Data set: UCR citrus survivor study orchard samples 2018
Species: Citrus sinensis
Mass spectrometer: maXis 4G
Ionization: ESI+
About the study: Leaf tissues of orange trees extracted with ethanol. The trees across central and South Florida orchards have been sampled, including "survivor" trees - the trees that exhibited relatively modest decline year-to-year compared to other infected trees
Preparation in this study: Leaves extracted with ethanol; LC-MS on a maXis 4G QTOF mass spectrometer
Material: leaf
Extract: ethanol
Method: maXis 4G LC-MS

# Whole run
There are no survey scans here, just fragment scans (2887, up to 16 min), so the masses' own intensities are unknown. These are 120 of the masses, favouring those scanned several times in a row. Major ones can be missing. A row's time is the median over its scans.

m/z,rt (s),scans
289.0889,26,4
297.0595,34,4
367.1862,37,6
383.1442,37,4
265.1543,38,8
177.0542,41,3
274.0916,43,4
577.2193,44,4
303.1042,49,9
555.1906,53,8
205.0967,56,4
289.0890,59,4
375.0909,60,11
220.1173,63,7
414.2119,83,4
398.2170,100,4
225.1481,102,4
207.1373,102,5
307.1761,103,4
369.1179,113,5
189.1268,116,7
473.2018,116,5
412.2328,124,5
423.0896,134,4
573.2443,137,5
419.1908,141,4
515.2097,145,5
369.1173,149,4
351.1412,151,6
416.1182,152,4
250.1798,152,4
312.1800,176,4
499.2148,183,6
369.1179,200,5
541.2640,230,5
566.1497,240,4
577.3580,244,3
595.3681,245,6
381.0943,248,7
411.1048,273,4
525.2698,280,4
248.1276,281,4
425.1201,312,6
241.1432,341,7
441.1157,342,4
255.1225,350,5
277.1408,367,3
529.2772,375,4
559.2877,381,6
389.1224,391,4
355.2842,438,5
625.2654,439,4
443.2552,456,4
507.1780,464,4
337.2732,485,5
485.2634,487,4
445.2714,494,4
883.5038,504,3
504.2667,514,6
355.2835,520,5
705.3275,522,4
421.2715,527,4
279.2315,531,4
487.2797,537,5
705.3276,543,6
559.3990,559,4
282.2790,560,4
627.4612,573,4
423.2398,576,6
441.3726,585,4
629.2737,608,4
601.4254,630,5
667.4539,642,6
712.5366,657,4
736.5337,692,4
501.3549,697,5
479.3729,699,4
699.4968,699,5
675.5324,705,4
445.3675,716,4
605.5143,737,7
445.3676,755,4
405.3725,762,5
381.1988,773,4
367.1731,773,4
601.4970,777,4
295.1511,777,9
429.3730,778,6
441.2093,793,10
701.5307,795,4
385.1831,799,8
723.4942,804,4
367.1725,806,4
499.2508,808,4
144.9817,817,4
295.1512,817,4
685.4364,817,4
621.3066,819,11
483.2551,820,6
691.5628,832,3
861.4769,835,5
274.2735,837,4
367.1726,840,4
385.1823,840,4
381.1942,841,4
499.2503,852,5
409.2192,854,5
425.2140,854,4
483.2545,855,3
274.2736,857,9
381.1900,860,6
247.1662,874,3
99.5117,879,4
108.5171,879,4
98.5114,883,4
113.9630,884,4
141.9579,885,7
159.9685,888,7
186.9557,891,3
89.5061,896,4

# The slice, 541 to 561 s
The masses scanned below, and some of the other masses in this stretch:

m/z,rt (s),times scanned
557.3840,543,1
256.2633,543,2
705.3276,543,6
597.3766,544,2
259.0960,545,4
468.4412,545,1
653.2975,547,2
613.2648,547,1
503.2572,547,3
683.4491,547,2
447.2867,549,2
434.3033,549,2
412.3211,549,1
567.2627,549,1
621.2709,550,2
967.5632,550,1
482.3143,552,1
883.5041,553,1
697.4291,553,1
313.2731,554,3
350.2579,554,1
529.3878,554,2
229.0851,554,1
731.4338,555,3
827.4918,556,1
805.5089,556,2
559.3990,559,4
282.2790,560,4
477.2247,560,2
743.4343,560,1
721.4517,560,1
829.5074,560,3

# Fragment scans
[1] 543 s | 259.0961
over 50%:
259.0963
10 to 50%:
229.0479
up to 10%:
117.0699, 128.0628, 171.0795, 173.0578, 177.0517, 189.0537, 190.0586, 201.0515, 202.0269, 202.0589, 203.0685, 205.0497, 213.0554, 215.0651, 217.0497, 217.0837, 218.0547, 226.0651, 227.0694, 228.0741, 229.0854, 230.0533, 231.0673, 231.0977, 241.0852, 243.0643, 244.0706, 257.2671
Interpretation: Ion formula C15H15O4+; adduct and structure open. Confidence 1.00. Likely class: Coumarins and derivatives.
Peak formulas, by exact mass: 259.0963 C15H15O4+ precursor; 244.0706 C14H12O4+•; 243.0643 C14H11O4+ (CH4 lost); 241.0852 C15H13O3+ (H2O lost); 229.0854 C14H13O3+ (CH2O lost); 229.0479 C13H9O4+ (C2H6 lost); 227.0694 C14H11O3+ (CH4O lost); 217.0837 C13H13O3+ (C2H2O lost); 217.0497 C12H9O4+ (C3H6 lost); 205.0497 C11H9O4+ (C4H6 lost); 203.0685 C12H11O3+ (C3H4O lost); 189.0537 C11H9O3+ (C4H6O lost); 173.0578 C11H9O2+ (C4H6O2 lost); 171.0795 C12H11O+ (C3H4O3 lost); 117.0699 C9H9+

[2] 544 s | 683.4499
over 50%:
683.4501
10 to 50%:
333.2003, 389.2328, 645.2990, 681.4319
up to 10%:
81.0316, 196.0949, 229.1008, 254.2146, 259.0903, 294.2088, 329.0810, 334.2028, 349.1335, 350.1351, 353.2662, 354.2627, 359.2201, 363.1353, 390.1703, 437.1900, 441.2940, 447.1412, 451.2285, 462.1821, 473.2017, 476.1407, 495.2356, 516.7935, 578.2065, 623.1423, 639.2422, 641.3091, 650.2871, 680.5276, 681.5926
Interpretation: Best ion formula, uncertain: C39H64NaO8+. A better scan would help confirm this.

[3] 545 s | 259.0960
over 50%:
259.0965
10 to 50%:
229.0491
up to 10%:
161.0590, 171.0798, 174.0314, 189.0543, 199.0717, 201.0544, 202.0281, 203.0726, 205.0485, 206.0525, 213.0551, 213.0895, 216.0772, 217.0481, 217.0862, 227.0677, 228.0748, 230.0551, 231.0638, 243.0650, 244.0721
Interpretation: Ion formula C15H15O4+; adduct and structure open. Confidence 1.00.
Peak formulas, by exact mass: 259.0965 C15H15O4+ precursor; 244.0721 C14H12O4+•; 243.0650 C14H11O4+ (CH4 lost); 231.0638 C13H11O4+ (C2H4 lost); 229.0491 C13H9O4+ (C2H6 lost); 227.0677 C14H11O3+ (CH4O lost); 217.0862 C13H13O3+ (C2H2O lost); 217.0481 C12H9O4+ (C3H6 lost); 213.0895 C14H13O2+ (CH2O2 lost); 205.0485 C11H9O4+ (C4H6 lost); 201.0544 C12H9O3+ (C3H6O lost); 189.0543 C11H9O3+ (C4H6O lost); 171.0798 C12H11O+ (C3H4O3 lost); 161.0590 C10H9O2+ (C5H6O2 lost)

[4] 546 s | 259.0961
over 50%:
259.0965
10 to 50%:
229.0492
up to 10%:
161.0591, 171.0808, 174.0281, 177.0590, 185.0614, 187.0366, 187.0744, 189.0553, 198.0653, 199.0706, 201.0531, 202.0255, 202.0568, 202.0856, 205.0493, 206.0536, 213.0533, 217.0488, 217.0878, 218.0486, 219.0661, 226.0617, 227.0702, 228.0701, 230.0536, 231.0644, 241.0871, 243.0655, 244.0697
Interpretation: Likely formula C15H14O4 ([M+H]+, ion C15H15O4+). Confidence 0.90. Likely class: Coumarins and derivatives.
Ranked candidates for C15H14O4 [M+H]+: 0.24 Xanthoxyletin, COc1c2c(cc3oc(=O)ccc13)OC(C)(C)C=C2; 0.07 5-Methoxyseselin, COc1cc2c(c3oc(=O)ccc13)C=CC(C)(C)O2; 0.69 none of these
Peak formulas, by exact mass: 259.0965 C15H15O4+ precursor; 243.0655 C14H11O4+ (CH4 lost); 231.0644 C13H11O4+ (C2H4 lost); 229.0492 C13H9O4+ (C2H6 lost); 227.0702 C14H11O3+ (CH4O lost); 217.0488 C12H9O4+ (C3H6 lost); 213.0533 C13H9O3+ (C2H6O lost); 205.0493 C11H9O4+ (C4H6 lost); 201.0531 C12H9O3+ (C3H6O lost); 187.0744 C12H11O2+ (C3H4O2 lost); 161.0591 C10H9O2+ (C5H6O2 lost)

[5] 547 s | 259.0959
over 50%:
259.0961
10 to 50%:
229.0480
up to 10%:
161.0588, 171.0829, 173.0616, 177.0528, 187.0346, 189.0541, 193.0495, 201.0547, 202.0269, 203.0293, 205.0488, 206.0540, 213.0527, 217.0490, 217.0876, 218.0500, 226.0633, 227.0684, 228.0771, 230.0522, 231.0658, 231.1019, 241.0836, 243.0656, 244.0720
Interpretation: Ion formula C15H15O4+; adduct and structure open. Confidence 1.00. Likely class: Coumarins and derivatives.
Peak formulas, by exact mass: 259.0961 C15H15O4+ precursor; 244.0720 C14H12O4+•; 241.0836 C15H13O3+ (H2O lost); 231.1019 C14H15O3+ (CO lost); 229.0480 C13H9O4+ (C2H6 lost); 227.0684 C14H11O3+ (CH4O lost); 217.0490 C12H9O4+ (C3H6 lost); 213.0527 C13H9O3+ (C2H6O lost); 205.0488 C11H9O4+ (C4H6 lost); 201.0547 C12H9O3+ (C3H6O lost); 193.0495 C10H9O4+ (C5H6 lost); 189.0541 C11H9O3+ (C4H6O lost); 177.0528 C10H9O3+ (C5H6O lost); 161.0588 C10H9O2+ (C5H6O2 lost)

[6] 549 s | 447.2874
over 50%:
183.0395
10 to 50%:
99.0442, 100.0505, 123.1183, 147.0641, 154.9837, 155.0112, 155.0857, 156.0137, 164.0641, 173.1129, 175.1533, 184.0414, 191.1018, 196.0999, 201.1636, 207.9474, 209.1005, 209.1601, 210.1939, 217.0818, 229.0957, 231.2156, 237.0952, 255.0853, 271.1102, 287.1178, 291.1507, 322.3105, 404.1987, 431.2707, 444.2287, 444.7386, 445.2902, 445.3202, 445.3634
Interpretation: Low-mass fragments fit 155.0857 C12H11+, 99.0442 C5H7O2+.

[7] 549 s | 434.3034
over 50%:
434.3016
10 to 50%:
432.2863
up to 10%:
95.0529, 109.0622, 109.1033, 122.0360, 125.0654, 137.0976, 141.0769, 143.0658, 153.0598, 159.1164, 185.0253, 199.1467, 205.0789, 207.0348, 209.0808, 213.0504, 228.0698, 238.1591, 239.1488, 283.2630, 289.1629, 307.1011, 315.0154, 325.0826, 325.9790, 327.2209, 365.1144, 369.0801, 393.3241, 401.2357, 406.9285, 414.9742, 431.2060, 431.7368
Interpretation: Ion formula C27H41NNaO2+; adduct and structure open. This ion alone may not settle the call.

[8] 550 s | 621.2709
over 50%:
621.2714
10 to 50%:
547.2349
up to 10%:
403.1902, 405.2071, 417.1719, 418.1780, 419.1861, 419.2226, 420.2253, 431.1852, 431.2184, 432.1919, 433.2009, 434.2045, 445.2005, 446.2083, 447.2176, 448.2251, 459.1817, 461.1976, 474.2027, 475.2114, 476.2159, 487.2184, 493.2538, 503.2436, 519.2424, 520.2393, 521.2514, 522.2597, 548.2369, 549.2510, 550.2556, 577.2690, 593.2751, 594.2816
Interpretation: Mass differences fit CO to 593.2751, C6H10O4 to 475.2114.

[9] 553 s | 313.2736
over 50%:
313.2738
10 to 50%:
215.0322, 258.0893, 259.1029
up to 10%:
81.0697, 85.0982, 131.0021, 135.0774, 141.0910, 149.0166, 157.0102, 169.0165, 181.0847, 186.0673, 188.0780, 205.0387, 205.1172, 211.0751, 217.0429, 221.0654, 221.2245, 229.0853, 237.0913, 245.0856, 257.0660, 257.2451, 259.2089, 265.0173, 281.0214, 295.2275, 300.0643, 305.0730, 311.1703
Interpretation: Ion formula C19H37O3+; adduct and structure open. A better scan would help confirm this.

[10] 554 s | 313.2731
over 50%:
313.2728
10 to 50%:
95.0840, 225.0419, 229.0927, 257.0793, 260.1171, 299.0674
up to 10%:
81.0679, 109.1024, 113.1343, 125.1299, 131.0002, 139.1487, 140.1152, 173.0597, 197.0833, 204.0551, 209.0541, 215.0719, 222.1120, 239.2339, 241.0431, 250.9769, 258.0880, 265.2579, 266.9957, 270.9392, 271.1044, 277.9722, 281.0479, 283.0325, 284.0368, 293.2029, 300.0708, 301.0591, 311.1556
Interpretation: Best ion formula, uncertain: C19H37O3+.

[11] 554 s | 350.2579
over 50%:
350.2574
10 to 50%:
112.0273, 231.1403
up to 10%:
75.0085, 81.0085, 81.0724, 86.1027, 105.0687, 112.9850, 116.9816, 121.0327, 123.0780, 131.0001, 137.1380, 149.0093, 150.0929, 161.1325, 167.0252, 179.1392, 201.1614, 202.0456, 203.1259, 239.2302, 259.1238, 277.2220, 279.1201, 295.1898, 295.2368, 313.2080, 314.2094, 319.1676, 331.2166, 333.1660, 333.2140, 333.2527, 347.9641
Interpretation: Low-mass fragments fit 161.1325 C12H17+, 105.0687 C8H9+.

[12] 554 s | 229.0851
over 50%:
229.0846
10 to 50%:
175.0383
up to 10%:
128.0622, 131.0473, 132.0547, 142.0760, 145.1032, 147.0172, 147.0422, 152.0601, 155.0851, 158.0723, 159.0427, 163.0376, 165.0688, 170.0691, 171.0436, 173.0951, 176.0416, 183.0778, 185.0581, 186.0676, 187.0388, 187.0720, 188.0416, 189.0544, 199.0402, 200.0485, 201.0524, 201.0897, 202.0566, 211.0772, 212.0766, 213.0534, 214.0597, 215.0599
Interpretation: Likely formula C14H12O3 ([M+H]+, ion C14H13O3+). Confidence 0.96.
Ranked candidates for C14H12O3 [M+H]+: 0.19 Seselin, CC1(C)C=Cc2c(ccc3ccc(=O)oc23)O1; 0.11 Xanthyletin, CC1(C)C=Cc2cc3ccc(=O)oc3cc2O1; 0.70 none of these
Peak formulas, by exact mass: 229.0846 C14H13O3+ precursor; 213.0534 C13H9O3+ (CH4 lost); 201.0897 C13H13O2+ (CO lost); 201.0524 C12H9O3+ (C2H4 lost); 189.0544 C11H9O3+ (C3H4 lost); 187.0388 C11H7O3+ (C3H6 lost); 186.0676 C12H10O2+•; 185.0581 C12H9O2+ (C2H4O lost); 175.0383 C10H7O3+ (C4H6 lost); 173.0951 C12H13O+ (C2O2 lost); 171.0436 C11H7O2+ (C3H6O lost); 165.0688 C13H9+ (CH2O2 + H2O lost); 163.0376 C9H7O3+ (C5H6 lost); 159.0427 C10H7O2+ (C4H6O lost); 155.0851 C12H11+ (C2H2O3 lost)

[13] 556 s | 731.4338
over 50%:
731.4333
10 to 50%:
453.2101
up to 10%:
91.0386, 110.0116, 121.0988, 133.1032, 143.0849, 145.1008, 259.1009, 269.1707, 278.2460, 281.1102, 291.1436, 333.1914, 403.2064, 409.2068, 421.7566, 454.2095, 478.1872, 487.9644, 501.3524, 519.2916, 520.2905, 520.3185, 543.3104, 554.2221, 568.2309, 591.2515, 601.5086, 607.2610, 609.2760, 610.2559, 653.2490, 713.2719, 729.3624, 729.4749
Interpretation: Low-mass fragments fit 145.1008 C11H13+, 143.0849 C11H11+, 91.0386 C3H7O3+.

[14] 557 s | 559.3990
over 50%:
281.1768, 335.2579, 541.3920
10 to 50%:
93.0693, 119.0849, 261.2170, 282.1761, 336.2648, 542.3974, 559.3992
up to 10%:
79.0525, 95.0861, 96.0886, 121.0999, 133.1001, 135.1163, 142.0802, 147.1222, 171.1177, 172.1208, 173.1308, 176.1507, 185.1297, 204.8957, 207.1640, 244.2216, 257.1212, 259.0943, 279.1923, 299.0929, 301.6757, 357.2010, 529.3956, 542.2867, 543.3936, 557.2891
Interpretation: Ion formula C34H55O6+; adduct and structure open. A better scan would help confirm this.

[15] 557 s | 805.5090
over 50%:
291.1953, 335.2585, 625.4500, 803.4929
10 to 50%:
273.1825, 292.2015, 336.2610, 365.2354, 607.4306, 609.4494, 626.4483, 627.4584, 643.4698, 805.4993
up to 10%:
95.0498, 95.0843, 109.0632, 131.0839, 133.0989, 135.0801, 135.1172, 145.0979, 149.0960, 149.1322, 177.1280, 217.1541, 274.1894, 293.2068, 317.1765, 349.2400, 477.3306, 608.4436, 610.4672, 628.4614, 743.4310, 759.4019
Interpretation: Low-mass fragments fit 149.0960 C10H13O+, 135.1172 C10H15+, 135.0801 C9H11O+, 95.0843 C7H11+.

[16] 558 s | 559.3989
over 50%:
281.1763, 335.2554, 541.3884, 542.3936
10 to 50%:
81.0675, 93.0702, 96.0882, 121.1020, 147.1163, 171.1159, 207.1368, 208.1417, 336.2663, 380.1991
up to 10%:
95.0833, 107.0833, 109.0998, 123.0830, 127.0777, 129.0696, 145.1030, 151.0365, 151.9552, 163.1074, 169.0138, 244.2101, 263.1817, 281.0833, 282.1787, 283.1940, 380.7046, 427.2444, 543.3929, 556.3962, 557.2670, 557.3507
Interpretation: Ion formula C34H55O6+; adduct and structure open. A better scan would help confirm this. Confidence 0.95.
Peak formulas, by exact mass: 542.3936 C34H54O5+•; 541.3884 C34H53O5+ (H2O lost); 336.2663 C21H36O3+•; 335.2554 C21H35O3+; 207.1368 C13H19O2+; 171.1159 C13H15+; 147.1163 C11H15+; 129.0696 C10H9+; 109.0998 C8H13+; 93.0702 C7H9+

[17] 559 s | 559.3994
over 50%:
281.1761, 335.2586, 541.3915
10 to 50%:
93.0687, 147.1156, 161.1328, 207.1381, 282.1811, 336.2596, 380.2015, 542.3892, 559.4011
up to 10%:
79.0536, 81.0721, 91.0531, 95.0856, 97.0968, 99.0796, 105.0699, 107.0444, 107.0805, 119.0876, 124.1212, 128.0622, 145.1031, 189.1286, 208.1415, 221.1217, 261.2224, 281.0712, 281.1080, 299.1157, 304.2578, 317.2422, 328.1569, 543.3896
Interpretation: Ion formula C34H55O6+; adduct and structure open. A better scan would help confirm this.

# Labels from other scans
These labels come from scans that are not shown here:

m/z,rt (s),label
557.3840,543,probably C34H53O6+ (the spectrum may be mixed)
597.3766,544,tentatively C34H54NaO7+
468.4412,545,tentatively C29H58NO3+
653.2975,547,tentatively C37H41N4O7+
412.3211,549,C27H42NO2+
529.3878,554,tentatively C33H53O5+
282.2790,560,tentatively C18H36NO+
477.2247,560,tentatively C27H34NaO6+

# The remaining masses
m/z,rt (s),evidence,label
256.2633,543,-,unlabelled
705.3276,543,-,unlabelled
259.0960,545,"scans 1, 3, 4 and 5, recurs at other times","probably C15H14O4 [M+H]+ (perhaps background, or a peak's tail)"
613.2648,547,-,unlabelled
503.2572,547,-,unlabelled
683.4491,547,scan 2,tentatively C39H64NaO8+
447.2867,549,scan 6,unlabelled
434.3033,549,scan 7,probably C27H41NNaO2+
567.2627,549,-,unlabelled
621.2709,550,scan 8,unlabelled
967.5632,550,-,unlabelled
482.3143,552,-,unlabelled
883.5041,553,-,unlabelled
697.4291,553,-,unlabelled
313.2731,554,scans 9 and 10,probably C19H37O3+
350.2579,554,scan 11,unlabelled
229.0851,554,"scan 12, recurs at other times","probably C14H12O3 [M+H]+ (perhaps background, or a peak's tail)"
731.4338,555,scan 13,unlabelled
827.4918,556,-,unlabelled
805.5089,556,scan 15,unlabelled
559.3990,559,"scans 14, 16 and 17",probably C34H55O6+
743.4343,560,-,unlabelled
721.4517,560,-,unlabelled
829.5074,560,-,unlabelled